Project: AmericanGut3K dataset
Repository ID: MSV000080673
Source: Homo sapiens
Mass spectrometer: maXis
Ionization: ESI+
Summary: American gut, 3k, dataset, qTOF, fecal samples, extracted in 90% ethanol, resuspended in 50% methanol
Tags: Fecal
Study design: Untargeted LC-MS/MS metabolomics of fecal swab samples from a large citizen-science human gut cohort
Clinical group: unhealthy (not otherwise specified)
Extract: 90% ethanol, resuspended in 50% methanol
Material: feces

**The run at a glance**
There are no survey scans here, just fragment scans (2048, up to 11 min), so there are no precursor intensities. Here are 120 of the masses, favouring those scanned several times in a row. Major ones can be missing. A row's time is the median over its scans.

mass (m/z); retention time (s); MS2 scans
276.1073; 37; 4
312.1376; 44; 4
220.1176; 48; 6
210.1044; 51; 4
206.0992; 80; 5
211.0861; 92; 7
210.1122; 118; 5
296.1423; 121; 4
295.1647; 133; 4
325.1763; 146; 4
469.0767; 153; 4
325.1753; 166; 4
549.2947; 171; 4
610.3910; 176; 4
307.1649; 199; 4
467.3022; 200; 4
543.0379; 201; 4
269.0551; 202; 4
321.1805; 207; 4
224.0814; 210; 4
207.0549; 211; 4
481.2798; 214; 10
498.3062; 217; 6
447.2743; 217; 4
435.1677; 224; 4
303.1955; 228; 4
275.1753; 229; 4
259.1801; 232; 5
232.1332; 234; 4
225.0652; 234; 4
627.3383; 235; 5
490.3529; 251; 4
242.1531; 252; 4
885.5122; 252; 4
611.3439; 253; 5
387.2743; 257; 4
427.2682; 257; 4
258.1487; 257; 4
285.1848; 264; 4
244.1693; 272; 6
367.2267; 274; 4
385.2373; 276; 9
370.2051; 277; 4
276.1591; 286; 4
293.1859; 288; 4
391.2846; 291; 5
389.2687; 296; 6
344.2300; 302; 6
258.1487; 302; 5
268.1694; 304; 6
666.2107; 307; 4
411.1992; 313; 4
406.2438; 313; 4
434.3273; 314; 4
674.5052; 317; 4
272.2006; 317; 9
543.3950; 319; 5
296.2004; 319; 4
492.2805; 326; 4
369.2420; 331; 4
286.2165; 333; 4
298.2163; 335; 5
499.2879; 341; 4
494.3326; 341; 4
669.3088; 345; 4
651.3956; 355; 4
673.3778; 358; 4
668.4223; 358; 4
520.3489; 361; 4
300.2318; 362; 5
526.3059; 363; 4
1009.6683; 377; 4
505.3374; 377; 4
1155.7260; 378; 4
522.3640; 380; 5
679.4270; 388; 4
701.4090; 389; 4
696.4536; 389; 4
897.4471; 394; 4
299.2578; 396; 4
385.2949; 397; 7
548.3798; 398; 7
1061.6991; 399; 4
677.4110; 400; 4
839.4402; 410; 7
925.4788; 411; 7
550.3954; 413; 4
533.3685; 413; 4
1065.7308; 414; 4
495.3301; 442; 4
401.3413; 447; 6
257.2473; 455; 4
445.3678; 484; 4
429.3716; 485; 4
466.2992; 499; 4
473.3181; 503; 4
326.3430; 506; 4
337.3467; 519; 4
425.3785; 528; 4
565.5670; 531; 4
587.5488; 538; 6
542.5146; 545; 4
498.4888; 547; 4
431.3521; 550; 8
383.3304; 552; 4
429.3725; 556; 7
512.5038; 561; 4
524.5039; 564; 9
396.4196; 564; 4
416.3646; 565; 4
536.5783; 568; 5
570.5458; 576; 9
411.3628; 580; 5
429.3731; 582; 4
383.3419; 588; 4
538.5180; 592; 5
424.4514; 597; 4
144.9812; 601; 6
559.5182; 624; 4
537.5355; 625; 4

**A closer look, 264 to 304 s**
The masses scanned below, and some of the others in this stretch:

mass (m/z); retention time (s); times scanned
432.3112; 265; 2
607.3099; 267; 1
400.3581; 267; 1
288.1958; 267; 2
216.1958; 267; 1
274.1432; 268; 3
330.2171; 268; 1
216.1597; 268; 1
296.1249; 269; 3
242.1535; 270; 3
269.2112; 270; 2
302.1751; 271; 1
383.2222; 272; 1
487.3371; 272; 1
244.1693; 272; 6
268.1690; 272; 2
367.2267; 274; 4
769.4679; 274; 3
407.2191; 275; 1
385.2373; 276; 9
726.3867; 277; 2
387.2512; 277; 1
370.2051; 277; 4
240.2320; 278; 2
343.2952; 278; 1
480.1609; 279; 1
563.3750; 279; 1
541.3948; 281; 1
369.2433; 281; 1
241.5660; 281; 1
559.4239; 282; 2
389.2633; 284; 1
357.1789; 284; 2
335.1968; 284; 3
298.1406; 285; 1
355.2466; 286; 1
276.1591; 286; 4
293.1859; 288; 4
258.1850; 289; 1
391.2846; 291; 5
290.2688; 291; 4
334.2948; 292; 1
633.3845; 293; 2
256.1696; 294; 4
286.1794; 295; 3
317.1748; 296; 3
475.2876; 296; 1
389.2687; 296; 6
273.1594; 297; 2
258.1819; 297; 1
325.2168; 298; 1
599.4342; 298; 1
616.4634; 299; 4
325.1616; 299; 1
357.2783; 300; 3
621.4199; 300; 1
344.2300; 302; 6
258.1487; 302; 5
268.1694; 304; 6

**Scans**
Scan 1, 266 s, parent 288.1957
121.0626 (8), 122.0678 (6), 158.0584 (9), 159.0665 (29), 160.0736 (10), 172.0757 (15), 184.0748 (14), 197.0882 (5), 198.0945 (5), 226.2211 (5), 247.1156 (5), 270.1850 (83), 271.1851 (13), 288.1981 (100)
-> Neutral losses: H2O to 270.1850.

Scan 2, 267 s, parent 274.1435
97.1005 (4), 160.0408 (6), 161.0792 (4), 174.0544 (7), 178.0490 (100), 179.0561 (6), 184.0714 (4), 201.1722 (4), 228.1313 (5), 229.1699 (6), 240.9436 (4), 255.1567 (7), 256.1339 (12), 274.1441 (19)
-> Likely formula C16H19NO3 ([M+H]+, ion C16H20NO3+).
Peak assignments: m/z 97.1005 C7H13+; m/z 174.0544 C10H8NO2+; m/z 178.0490 C9H8NO3+ (loss of C7H12); m/z 256.1339 C16H18NO2+ (loss of H2O); m/z 274.1441 precursor

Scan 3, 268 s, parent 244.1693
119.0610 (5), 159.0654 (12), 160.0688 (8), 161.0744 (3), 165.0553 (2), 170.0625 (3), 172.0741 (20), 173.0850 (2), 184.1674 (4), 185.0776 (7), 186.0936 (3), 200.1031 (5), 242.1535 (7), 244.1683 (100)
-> The ion is C16H22NO+.

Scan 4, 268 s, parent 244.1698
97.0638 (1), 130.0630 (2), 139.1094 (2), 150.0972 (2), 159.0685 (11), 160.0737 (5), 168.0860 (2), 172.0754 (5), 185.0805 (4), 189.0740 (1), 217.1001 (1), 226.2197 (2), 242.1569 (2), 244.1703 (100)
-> Likely formula C16H21NO ([M+H]+, ion C16H22NO+).

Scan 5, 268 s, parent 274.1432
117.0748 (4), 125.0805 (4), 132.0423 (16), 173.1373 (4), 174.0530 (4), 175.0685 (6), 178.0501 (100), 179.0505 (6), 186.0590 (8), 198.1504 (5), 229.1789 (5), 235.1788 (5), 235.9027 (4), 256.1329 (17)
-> Likely formula C16H19NO3 ([M+H]+, ion C16H20NO3+).
Peak assignments: m/z 178.0501 C9H8NO3+ (loss of C7H12); m/z 256.1329 C16H18NO2+ (loss of H2O)

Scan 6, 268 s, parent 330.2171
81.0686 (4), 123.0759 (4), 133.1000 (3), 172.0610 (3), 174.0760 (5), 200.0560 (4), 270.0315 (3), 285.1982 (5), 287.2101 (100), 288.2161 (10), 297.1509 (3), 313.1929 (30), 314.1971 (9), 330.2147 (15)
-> Likely formula C19H27N3O2 ([M+H]+, ion C19H28N3O2+).
Peak assignments: m/z 287.2101 C18H27N2O+ (loss of HNCO); m/z 330.2147 precursor

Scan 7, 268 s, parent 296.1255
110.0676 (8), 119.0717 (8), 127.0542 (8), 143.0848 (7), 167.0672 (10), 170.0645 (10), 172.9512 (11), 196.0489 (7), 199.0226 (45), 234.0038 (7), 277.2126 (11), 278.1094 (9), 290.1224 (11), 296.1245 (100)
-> Appears at about the same time as scan 2, and together they fit one molecule, C16H19NO3, as [M+H]+ there and [M+Na]+ here. The ion is then C16H19NNaO3+.

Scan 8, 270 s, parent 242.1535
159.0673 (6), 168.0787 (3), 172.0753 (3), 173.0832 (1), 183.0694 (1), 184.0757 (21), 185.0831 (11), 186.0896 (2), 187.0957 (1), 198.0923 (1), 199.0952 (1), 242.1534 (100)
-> Candidate ion formulas, none certain: C16H20NO+ 0.93. The first would be C16H19NO as [M+H]+. Under C16H20NO+: peaks explained: 184.0757 C12H10NO+, 172.0753 C11H10NO+.

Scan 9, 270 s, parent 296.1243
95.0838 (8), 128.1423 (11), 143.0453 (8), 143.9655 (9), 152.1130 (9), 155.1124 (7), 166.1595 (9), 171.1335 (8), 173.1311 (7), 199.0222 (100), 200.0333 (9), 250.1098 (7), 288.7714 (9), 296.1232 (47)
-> Appears at about the same time as scan 2, and the two masses fit one molecule, C16H19NO3, as [M+H]+ there and [M+Na]+ here. The ion is then C16H19NNaO3+.

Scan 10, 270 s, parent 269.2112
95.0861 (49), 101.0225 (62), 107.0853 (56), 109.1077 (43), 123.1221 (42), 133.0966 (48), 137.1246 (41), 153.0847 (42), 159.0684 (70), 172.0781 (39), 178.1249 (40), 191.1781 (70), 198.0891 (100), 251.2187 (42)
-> Fragments with one fitting formula: 107.0853 C8H11+, 101.0225 C4H5O3+, 95.0861 C7H11+.

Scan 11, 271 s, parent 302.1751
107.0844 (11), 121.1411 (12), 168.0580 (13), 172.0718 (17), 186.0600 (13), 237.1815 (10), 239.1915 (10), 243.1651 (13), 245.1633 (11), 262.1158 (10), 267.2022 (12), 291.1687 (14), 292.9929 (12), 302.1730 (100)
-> The ion is C18H24NO3+. This scan alone may not settle the call.

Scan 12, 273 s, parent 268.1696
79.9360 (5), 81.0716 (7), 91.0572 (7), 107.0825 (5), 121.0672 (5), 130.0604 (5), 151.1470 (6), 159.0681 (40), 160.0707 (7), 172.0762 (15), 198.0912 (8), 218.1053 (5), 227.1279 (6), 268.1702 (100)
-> Likely formula C18H21NO ([M+H]+, ion C18H22NO+).

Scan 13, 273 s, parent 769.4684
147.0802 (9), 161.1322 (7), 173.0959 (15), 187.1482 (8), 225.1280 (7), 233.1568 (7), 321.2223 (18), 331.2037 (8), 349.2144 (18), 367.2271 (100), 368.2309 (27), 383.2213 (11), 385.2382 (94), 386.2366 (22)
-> Tentative composition C48H65O8+.
Peak assignments: m/z 147.0802 C10H11O+; m/z 161.1322 C12H17+; m/z 173.0959 C12H13O+; m/z 187.1482 C14H19+; m/z 225.1280 C16H17O+; m/z 331.2037 C24H27O+; m/z 349.2144 C24H29O2+; m/z 367.2271 C24H31O3+; m/z 383.2213 C24H31O4+; m/z 385.2382 C24H33O4+

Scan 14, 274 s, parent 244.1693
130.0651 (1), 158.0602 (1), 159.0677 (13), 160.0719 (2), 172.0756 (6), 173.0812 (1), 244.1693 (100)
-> The ion is C16H22NO+.
Peak assignments: m/z 159.0677 C10H9NO+•; m/z 172.0756 C11H10NO+ (loss of C5H12); m/z 244.1693 precursor

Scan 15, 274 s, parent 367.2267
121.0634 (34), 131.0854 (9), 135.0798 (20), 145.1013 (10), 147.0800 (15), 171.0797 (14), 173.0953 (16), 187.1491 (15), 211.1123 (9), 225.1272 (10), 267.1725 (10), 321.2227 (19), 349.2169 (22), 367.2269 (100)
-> The ion is C24H31O3+. Class: Steroids and steroid derivatives.
Peak assignments: m/z 131.0854 C10H11+; m/z 135.0798 C9H11O+; m/z 145.1013 C11H13+; m/z 147.0800 C10H11O+; m/z 171.0797 C12H11O+; m/z 173.0953 C12H13O+; m/z 211.1123 C15H15O+; m/z 225.1272 C16H17O+; m/z 349.2169 C24H29O2+ (loss of H2O); m/z 367.2269 precursor

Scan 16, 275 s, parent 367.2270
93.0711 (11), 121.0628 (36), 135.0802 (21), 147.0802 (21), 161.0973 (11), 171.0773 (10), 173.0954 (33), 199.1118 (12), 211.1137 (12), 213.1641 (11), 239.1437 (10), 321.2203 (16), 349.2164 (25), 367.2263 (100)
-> The ion is C24H31O3+. This scan alone may not settle the call.

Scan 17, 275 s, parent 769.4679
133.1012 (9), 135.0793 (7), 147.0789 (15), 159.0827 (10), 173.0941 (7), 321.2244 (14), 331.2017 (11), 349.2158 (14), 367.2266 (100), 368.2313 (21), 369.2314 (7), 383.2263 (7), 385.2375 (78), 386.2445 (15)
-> Tentative composition C48H65O8+. This ion alone may not settle the call.
Peak assignments: m/z 133.1012 C10H13+; m/z 135.0793 C9H11O+; m/z 349.2158 C24H29O2+; m/z 367.2266 C24H31O3+; m/z 385.2375 C24H33O4+; m/z 386.2445 C24H34O4+•

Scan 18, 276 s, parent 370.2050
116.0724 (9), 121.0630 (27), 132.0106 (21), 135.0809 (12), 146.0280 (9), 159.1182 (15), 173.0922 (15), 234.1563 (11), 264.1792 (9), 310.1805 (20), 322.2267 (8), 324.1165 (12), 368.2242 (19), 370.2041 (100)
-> Tentative composition C19H32NO4S+. This scan alone may not settle the call.

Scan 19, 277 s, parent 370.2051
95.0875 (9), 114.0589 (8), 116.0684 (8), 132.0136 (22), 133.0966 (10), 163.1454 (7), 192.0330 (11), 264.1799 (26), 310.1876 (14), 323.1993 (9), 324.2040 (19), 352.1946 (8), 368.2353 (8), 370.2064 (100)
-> Neutral losses: H2O to 352.1946. Fragments with one fitting formula: 133.0966 C5H13N2O2+.

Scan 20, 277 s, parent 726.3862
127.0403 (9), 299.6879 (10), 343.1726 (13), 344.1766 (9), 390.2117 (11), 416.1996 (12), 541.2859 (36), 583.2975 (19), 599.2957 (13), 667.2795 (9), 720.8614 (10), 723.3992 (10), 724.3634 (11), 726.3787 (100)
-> Unknown.

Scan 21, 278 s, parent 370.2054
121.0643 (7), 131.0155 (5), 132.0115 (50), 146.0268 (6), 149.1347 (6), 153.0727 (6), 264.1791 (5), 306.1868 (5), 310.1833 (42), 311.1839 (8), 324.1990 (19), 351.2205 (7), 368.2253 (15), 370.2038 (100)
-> Tentative composition C19H32NO4S+. This scan alone may not settle the call.
Peak assignments: m/z 121.0643 C8H9O+; m/z 131.0155 C5H7O2S+; m/z 132.0115 C4H6NO2S+; m/z 146.0268 C5H8NO2S+; m/z 153.0727 C9H13S+; m/z 306.1868 C18H28NOS+ (loss of CH2O2 + H2O); m/z 310.1833 C17H28NO2S+ (loss of C2H4O2); m/z 324.1990 C18H30NO2S+ (loss of CH2O2); m/z 370.2038 precursor

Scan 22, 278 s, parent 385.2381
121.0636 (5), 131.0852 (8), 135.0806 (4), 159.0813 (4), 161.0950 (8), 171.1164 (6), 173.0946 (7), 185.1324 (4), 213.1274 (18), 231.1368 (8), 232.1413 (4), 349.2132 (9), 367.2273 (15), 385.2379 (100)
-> Tentative composition C24H33O4+.
Candidates for C24H32O4 [M+H]+, with the chance of each: CC12CCC(=O)C=C1C=CC1C2CCC2(C)C1C1CCC1C2(O)CCC(=O)O 0.29; CC(=O)C1(CC(=O)O)CCC2C3C=C(C)C4=CC(=O)CCC4(C)C3CCC21C 0.04; CC(CCC(=O)O)C1CCC2C3C=CC4=CC(=O)CCC4(C)C3CC(=O)C12C 0.04; something else 0.63
Peak assignments: m/z 121.0636 C8H9O+; m/z 131.0852 C10H11+; m/z 135.0806 C9H11O+; m/z 161.0950 C11H13O+; m/z 171.1164 C13H15+; m/z 185.1324 C14H17+; m/z 213.1274 C15H17O+; m/z 231.1368 C15H19O2+; m/z 367.2273 C24H31O3+ (loss of H2O); m/z 385.2379 precursor

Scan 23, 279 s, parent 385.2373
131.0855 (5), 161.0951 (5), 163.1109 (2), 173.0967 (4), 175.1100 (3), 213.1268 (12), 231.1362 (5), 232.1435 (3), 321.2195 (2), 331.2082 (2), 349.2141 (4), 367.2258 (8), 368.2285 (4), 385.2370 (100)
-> Tentative composition C24H33O4+.
Peak assignments: m/z 131.0855 C10H11+; m/z 161.0951 C11H13O+; m/z 163.1109 C11H15O+; m/z 173.0967 C12H13O+; m/z 213.1268 C15H17O+; m/z 321.2195 C23H29O+ (loss of CH2O2 + H2O); m/z 349.2141 C24H29O2+ (loss of 2 H2O); m/z 367.2258 C24H31O3+ (loss of H2O); m/z 385.2370 precursor

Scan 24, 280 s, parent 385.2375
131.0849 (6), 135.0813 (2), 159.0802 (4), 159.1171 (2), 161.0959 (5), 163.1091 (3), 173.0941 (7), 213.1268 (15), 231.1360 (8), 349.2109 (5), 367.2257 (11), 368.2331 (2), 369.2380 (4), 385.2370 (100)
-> Likely formula C24H32O4 ([M+H]+, ion C24H33O4+).
Candidates for C24H32O4 [M+H]+, with the chance of each: CC12CCC(=O)C=C1C=CC1C2CCC2(C)C1C1CCC1C2(O)CCC(=O)O 0.38; CC(=O)C1(CC(=O)O)CCC2C3C=C(C)C4=CC(=O)CCC4(C)C3CCC21C 0.05; CC(CCC(=O)O)C1CCC2C3C=CC4=CC(=O)CCC4(C)C3CC(=O)C12C 0.05; something else 0.52
Peak assignments: m/z 131.0849 C10H11+; m/z 159.0802 C11H11O+; m/z 159.1171 C12H15+; m/z 161.0959 C11H13O+; m/z 213.1268 C15H17O+; m/z 367.2257 C24H31O3+ (loss of H2O); m/z 368.2331 C24H32O3+•; m/z 385.2370 precursor

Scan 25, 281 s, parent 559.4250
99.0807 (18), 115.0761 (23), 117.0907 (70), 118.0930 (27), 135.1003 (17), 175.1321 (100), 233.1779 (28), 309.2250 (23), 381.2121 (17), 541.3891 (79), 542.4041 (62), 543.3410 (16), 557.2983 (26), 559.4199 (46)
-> Fragments with one fitting formula: 117.0907 C6H13O2+, 99.0807 C6H11O+.

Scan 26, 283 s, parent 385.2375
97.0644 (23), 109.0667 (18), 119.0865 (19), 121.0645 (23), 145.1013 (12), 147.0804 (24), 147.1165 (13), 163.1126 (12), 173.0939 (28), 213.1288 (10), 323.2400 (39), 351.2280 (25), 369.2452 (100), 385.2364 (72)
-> The ion is C24H33O4+. This scan alone may not settle the call.

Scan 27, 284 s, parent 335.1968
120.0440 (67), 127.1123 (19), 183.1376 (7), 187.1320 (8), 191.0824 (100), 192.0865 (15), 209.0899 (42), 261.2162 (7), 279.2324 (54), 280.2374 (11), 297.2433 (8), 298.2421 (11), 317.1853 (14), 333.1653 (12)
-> Neutral losses: H2O to 317.1853.

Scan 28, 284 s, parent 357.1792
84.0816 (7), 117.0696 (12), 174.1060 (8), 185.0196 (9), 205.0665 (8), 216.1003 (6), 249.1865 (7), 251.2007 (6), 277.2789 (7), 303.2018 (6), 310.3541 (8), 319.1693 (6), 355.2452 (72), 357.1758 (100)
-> Fragments with one fitting formula: 117.0696 C9H9+.

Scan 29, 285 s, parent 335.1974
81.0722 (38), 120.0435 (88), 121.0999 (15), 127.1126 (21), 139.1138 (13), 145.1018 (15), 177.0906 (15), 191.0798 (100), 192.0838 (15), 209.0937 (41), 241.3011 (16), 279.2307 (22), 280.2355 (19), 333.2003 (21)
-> Tentative composition C18H32KO3+. This ion alone may not settle the call. Some main peaks are unassigned, so the spectrum may be mixed.

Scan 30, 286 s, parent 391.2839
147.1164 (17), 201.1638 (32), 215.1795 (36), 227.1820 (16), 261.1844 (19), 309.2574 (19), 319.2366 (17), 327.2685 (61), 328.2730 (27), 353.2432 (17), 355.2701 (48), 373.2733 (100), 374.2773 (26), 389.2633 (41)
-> The ion is C24H39O4+.

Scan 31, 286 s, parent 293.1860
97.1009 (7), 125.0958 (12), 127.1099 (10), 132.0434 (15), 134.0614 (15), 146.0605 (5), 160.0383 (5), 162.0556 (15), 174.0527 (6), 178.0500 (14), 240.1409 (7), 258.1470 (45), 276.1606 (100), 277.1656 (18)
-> Tentative composition C16H25N2O3+. This ion alone may not settle the call.

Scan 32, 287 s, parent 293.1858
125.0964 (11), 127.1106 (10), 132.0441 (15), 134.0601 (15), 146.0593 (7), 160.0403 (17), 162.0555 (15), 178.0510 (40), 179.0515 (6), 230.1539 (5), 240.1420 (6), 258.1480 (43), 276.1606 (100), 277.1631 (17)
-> Tentative composition C16H25N2O3+. This ion alone may not settle the call.

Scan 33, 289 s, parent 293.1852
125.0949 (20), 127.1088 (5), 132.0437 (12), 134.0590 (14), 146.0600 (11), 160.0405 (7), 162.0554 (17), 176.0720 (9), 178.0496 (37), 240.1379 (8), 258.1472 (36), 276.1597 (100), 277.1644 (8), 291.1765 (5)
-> Likely formula C16H21NO3 ([M+NH4]+, ion C16H25N2O3+).
Peak assignments: m/z 125.0949 C8H13O+; m/z 132.0437 C8H6NO+; m/z 134.0590 C8H8NO+; m/z 146.0600 C9H8NO+; m/z 162.0554 C9H8NO2+; m/z 178.0496 C9H8NO3+; m/z 240.1379 C16H18NO+ (loss of 2 H2O + NH3); m/z 276.1597 C16H22NO3+ (loss of NH3)

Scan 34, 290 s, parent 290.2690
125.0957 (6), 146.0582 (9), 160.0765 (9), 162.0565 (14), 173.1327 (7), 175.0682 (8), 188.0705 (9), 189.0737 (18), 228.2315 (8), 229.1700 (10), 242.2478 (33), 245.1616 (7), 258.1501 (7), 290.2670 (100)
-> Tentative composition C16H36NO3+.

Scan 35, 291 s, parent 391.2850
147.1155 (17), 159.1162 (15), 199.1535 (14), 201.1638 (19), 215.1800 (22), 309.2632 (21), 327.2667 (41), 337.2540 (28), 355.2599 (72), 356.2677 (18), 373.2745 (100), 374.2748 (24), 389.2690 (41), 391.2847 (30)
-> The ion is C24H39O4+. This scan alone may not settle the call.

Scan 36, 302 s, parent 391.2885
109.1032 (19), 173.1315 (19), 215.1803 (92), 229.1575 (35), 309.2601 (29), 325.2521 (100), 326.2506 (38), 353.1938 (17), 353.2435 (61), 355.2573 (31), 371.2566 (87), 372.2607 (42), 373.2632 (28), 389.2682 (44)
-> Fragments with one fitting formula: 173.1315 C13H17+.

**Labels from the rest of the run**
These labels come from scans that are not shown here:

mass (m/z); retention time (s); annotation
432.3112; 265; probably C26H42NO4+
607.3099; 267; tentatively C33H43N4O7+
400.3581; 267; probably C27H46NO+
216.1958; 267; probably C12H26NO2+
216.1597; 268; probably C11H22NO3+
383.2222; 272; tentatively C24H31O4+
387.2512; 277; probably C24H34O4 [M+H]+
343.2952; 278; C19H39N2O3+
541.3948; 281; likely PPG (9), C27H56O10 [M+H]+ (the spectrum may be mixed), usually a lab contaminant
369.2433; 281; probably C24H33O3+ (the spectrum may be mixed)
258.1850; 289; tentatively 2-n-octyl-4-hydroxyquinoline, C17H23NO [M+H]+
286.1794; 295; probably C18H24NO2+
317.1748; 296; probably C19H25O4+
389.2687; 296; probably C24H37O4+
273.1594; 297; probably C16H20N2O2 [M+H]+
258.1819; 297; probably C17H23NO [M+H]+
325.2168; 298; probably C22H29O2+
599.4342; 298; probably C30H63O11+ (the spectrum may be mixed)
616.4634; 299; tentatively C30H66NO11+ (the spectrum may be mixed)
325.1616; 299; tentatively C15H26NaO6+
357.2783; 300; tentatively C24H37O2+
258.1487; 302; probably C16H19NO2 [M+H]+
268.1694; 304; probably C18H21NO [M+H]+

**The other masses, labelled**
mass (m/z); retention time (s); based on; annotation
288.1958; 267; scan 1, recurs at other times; unknown (perhaps background, or a peak's tail)
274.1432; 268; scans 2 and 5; probably C16H19NO3 [M+H]+
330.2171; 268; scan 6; probably C19H27N3O2 [M+H]+
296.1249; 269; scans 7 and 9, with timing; probably [M+Na]+ of the molecule that gives 274.1432 (C16H19NO3)
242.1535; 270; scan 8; unknown
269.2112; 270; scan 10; unknown
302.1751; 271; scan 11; probably C18H24NO3+
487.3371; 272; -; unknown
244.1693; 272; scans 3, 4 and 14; probably C16H21NO [M+H]+
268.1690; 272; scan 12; probably C18H21NO [M+H]+
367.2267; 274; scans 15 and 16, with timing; probably [M+H-H2O]+ of the molecule that gives 385.2373 (C24H32O4)
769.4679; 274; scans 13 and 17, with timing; probably [2M+H]+ of the molecule that gives 385.2373 (C24H32O4)
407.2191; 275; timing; probably [M+Na]+ of the molecule that gives 385.2373 (C24H32O4)
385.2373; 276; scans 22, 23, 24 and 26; probably C24H32O4 [M+H]+
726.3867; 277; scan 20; unknown
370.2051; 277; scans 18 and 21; tentatively C19H32NO4S+
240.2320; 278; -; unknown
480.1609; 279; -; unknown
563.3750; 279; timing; probably [M+Na]+ of the molecule that gives 541.3948 (likely PPG (9)), usually a lab contaminant
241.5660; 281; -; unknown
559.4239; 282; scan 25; unknown
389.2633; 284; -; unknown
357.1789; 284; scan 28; unknown
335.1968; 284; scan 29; tentatively C18H32KO3+ (the spectrum may be mixed)
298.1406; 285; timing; probably [M+Na]+ of the molecule that gives 293.1859 (C16H21NO3)
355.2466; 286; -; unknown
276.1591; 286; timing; probably [M+H]+ of the molecule that gives 293.1859 (C16H21NO3)
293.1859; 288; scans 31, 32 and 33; probably C16H21NO3 [M+NH4]+
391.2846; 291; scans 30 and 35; probably C24H39O4+
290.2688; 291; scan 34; tentatively C16H36NO3+
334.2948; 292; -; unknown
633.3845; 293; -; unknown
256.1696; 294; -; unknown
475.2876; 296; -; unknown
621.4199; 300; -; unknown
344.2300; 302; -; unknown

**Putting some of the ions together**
- At 268 s, 2 masses probably come from one molecule, C16H19NO3: 274.1432 [M+H]+ and 296.1249 [M+Na]+.
- At 276 s, 4 masses probably come from one molecule, C24H32O4: 385.2373 [M+H]+, 407.2191 [M+Na]+, 367.2267 [M+H-H2O]+ and 769.4679 [2M+H]+.
- At 281 s, 2 masses probably come from one molecule, likely PPG (9) (C27H56O10), usually a lab contaminant: 541.3948 [M+H]+ and 563.3750 [M+Na]+.
- At 288 s, 3 masses probably come from one molecule, C16H21NO3: 293.1859 [M+NH4]+, 276.1591 [M+H]+ and 298.1406 [M+Na]+.